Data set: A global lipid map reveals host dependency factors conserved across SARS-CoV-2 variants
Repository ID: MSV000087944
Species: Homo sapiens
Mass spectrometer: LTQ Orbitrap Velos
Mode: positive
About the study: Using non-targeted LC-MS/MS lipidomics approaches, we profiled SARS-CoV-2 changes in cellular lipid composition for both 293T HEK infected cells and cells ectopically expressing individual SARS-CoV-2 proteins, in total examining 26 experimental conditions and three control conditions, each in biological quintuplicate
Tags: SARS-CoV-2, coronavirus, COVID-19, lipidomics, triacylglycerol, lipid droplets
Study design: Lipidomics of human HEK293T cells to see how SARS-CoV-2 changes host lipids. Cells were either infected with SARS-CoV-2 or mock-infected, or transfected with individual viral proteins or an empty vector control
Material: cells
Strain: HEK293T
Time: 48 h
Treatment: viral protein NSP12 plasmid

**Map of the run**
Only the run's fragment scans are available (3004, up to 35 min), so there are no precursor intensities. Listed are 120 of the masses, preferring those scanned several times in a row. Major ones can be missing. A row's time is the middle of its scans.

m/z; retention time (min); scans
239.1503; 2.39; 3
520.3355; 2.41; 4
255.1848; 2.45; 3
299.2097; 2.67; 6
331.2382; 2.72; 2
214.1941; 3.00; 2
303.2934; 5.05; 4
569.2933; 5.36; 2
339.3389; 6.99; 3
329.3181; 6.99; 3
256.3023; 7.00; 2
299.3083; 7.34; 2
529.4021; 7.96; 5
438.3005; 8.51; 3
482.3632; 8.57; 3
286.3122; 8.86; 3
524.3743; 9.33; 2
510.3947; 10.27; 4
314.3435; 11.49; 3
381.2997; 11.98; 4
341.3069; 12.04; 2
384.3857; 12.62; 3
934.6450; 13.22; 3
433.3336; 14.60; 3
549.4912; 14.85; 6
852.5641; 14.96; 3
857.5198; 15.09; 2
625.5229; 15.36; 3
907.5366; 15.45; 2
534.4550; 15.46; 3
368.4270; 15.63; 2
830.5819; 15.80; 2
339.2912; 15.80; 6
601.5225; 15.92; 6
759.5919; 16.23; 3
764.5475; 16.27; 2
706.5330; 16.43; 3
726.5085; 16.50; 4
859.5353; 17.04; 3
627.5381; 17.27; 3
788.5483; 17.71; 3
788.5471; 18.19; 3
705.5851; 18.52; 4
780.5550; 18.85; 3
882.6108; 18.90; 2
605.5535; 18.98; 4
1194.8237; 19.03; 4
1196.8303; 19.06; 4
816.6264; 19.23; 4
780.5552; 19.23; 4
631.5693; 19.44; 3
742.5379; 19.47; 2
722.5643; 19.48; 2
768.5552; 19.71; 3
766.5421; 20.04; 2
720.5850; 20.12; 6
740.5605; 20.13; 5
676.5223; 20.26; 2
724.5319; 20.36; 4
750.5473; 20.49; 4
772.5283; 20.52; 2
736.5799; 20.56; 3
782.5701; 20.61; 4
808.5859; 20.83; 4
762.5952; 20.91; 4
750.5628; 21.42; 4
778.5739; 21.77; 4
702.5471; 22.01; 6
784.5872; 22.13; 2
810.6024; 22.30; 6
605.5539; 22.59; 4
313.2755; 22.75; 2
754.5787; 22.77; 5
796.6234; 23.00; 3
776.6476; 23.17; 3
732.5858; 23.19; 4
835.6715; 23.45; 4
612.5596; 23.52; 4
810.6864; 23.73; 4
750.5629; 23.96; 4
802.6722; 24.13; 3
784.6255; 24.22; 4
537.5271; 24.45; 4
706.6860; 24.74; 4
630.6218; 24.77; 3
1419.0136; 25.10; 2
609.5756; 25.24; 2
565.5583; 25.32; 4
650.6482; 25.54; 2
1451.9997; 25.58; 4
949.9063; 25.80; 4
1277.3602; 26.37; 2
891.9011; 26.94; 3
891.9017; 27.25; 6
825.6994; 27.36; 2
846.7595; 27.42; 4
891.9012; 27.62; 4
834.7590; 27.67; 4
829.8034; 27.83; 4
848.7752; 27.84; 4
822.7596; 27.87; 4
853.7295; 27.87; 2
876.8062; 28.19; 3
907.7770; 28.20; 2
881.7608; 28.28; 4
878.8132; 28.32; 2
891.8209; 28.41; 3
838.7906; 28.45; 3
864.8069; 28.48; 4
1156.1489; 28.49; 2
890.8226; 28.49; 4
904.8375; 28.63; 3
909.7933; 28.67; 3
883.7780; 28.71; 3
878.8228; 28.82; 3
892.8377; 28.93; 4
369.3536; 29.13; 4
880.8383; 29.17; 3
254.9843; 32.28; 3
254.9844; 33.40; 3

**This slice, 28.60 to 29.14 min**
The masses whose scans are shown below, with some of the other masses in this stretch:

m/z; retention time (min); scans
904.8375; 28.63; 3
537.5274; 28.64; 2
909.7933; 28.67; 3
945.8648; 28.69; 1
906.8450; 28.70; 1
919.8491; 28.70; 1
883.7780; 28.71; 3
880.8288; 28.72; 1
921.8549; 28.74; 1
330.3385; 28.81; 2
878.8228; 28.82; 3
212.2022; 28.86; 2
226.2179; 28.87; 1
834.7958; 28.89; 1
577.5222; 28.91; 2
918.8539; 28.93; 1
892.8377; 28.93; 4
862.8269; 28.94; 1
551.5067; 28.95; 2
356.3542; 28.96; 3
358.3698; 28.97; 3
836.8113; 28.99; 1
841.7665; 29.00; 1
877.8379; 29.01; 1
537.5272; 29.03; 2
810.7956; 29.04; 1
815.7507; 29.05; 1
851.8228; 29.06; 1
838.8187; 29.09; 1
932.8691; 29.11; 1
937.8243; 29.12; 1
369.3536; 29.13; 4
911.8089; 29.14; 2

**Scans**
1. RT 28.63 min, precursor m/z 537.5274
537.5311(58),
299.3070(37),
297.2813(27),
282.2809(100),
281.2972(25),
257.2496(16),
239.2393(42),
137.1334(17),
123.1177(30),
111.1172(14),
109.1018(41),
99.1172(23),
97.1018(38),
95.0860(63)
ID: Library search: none. Formula: undetermined. By mass alone: 137.1334 C10H17+, 123.1177 C9H15+, 111.1172 C8H15+, 109.1018 C8H13+, 99.1172 C7H15+, 97.1018 C7H13+, 95.0860 C7H11+.

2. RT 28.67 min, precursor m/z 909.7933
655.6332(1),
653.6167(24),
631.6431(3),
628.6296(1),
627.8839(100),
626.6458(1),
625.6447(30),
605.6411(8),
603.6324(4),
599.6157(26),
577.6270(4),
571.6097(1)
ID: Ion formula C57H106NaO6+; adduct and structure open. This scan alone may not settle the call.

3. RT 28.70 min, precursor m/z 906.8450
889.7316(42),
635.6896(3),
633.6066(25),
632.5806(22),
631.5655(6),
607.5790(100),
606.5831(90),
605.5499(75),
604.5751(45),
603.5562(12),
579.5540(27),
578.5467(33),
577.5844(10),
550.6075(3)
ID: Best ion formula, uncertain: C57H110NO6+. What was isolated is the M+2 isotope of that ion.

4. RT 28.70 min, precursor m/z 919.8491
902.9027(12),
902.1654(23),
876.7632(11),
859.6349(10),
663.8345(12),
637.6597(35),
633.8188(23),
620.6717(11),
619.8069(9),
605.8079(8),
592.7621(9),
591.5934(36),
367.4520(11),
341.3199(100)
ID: Best ion formula, uncertain: C57H111N2O6+. This ion alone may not settle the call.

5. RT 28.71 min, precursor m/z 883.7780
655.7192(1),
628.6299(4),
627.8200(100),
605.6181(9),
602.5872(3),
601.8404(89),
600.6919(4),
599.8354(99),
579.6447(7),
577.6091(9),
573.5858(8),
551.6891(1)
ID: Ion formula C55H104NaO6+; adduct and structure open. This scan alone may not settle the call. Much of the strong signal is not assigned to this ion.

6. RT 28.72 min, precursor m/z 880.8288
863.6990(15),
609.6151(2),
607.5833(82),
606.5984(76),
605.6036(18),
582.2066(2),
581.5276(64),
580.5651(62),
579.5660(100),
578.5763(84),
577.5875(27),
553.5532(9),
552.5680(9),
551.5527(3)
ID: Best ion formula, uncertain: C55H108NO6+. What was isolated is the M+2 isotope of that ion.

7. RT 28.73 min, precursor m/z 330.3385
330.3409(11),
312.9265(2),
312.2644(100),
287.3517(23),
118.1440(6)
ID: Ion formula C20H44NO2+; adduct and structure open. Much of the strong signal is not assigned to this ion.

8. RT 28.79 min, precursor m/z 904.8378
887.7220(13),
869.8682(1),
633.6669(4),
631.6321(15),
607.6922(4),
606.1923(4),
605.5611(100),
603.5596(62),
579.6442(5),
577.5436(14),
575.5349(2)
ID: Best ion formula, uncertain: C57H110NO6+. This scan alone may not settle the call.

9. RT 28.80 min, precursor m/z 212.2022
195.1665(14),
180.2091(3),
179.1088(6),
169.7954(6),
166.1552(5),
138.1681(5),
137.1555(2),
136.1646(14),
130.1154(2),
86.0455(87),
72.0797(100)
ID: Best ion formula, uncertain: C13H26NO+. Much of the strong signal is not assigned to this ion.

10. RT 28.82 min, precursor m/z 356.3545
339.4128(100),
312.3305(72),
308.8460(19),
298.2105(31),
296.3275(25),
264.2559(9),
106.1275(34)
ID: Ion formula C22H46NO2+; adduct and structure open.

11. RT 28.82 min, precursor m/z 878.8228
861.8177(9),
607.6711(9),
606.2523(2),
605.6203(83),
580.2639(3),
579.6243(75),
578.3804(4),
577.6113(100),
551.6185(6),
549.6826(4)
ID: Best ion formula, uncertain: C55H108NO6+. This scan alone may not settle the call.

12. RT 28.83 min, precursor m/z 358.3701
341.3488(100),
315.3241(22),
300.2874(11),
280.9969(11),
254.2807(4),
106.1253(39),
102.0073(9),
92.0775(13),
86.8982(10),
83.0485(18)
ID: Best ion formula, uncertain: C22H48NO2+.

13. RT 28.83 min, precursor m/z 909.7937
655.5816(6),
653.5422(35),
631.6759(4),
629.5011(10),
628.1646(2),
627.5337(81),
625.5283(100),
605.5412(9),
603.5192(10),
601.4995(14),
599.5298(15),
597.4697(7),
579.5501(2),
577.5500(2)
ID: Ion formula C57H106NaO6+; adduct and structure open. This scan alone may not settle the call.

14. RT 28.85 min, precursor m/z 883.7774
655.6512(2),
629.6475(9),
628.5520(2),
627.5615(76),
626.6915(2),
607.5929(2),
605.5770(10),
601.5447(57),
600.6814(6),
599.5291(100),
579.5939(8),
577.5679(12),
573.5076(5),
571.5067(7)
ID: Likely formula C55H104O6 ([M+Na]+, ion C55H104NaO6+). Class: Glycerolipids. This scan alone may not settle the call.
Annotated peaks:
- 599.5291 = C36H71O6+
- 601.5447 = C36H73O6+
- 627.5615 = C38H75O6+

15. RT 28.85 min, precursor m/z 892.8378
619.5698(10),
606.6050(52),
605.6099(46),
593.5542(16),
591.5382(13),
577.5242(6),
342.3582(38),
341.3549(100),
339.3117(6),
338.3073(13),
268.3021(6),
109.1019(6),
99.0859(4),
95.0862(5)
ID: Ion formula C56H110NO6+; adduct and structure open.

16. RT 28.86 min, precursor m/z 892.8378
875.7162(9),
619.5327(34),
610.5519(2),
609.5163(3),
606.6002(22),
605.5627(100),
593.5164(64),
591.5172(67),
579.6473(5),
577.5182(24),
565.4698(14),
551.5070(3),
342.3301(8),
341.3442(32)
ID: Ion formula C56H110NO6+; adduct and structure open.

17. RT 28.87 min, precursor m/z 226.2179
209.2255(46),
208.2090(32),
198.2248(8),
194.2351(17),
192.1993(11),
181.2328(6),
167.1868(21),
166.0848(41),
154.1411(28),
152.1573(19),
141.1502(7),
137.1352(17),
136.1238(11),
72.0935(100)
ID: Best ion formula, uncertain: C14H28NO+. Much of the strong signal is not assigned to this ion.

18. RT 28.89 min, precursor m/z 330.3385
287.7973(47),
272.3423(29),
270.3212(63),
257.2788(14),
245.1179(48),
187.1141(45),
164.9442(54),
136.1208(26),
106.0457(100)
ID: Best ion formula, uncertain: C20H44NO2+. Much of the strong signal is not assigned to this ion.

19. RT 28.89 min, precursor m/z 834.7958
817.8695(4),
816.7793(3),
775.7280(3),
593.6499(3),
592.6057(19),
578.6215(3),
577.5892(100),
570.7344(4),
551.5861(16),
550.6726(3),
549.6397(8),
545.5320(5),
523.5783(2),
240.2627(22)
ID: Likely formula C53H103NO5 ([M+H]+, ion C53H104NO5+).

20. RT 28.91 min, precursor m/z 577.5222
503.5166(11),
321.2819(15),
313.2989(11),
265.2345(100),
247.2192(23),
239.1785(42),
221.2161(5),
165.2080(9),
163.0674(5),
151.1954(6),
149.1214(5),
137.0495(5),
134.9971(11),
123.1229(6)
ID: Best ion formula, uncertain: C37H69O4+. This scan alone may not settle the call. Much of the strong signal is not assigned to this ion.

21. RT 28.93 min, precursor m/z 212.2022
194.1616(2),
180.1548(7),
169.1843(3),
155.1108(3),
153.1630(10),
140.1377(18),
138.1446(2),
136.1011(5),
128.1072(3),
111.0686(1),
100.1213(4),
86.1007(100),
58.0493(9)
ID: Best ion formula, uncertain: C13H26NO+. This scan alone may not settle the call. Much of the strong signal is not assigned to this ion.

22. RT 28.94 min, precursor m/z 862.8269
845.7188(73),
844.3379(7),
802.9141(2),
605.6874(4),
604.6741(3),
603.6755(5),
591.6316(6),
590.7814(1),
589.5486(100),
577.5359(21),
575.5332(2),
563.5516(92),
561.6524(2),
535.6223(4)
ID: Ion formula C55H108NO5+; adduct and structure open. This scan alone may not settle the call.

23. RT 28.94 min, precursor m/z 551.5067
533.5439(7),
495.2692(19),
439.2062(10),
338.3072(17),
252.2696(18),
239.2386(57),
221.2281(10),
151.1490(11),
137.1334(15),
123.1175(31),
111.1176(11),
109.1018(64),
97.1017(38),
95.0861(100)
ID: Ion formula C35H67O4+; adduct and structure open. Class: Glycerolipids.
Annotated peaks:
- 95.0861 = C7H11+
- 97.1017 = C7H13+
- 109.1018 = C8H13+
- 111.1176 = C8H15+
- 123.1175 = C9H15+
- 137.1334 = C10H17+
- 151.1490 = C11H19+
- 221.2281 = C16H29+
- 239.2386 = C16H31O+

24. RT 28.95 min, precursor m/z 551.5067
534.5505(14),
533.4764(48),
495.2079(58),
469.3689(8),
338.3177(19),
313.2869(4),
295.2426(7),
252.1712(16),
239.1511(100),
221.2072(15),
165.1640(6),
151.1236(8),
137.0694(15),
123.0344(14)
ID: Ion formula C35H67O4+; adduct and structure open. This scan alone may not settle the call.

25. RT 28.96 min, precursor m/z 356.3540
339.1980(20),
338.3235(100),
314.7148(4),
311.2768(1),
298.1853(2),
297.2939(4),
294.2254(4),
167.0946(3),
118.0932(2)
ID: Best ion formula, uncertain: C22H46NO2+. Much of the strong signal is not assigned to this ion.

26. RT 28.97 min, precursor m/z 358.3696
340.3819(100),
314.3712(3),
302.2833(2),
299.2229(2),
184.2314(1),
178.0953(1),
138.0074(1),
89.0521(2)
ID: Best ion formula, uncertain: C22H48NO2+. This scan alone may not settle the call. Much of the strong signal is not assigned to this ion.

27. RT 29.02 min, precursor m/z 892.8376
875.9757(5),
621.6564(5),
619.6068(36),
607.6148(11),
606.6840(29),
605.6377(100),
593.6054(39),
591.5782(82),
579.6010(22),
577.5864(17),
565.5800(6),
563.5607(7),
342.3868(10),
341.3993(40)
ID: Best ion formula, uncertain: C56H110NO6+.

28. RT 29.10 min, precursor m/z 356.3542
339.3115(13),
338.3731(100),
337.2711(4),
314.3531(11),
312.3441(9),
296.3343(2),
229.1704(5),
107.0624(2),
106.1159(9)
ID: Ion formula C22H46NO2+; adduct and structure open. Much of the strong signal is not assigned to this ion.

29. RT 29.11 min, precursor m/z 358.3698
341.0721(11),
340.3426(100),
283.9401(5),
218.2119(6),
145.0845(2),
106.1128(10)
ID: Ion formula C22H48NO2+; adduct and structure open.

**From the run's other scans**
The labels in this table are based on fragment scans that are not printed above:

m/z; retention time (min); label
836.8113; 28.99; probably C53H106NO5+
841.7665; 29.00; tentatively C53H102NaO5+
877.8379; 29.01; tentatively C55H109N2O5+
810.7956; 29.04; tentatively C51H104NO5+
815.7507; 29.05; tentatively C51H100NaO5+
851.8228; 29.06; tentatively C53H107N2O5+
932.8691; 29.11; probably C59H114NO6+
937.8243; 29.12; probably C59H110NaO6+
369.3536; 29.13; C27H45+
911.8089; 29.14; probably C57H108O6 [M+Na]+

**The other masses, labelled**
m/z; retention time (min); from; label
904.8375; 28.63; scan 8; tentatively C57H110NO6+
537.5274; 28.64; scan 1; unassigned
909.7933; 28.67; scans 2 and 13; probably C57H106NaO6+
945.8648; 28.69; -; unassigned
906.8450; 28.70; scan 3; perhaps an isotope peak of C57H110NO6+
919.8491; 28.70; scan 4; tentatively C57H111N2O6+
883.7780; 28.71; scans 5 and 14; probably C55H104O6 [M+Na]+
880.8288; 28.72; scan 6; perhaps an isotope peak of C55H108NO6+
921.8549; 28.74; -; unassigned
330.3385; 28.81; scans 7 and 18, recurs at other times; probably C20H44NO2+ (the spectrum may be mixed) (perhaps background, or a peak's tail)
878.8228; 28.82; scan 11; tentatively C55H108NO6+
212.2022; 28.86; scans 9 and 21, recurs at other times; tentatively C13H26NO+ (the spectrum may be mixed) (perhaps background, or a peak's tail)
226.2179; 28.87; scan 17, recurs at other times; tentatively C14H28NO+ (the spectrum may be mixed) (perhaps background, or a peak's tail)
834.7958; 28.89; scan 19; probably C53H103NO5 [M+H]+
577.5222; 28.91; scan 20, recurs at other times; tentatively C37H69O4+ (the spectrum may be mixed) (perhaps background, or a peak's tail)
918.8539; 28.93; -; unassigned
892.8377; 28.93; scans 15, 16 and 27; probably C56H110NO6+
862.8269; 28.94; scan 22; probably C55H108NO5+
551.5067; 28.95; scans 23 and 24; C35H67O4+
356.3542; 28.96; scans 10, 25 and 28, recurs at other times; probably C22H46NO2+ (perhaps background, or a peak's tail)
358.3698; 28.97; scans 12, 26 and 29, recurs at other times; tentatively C22H48NO2+ (perhaps background, or a peak's tail)
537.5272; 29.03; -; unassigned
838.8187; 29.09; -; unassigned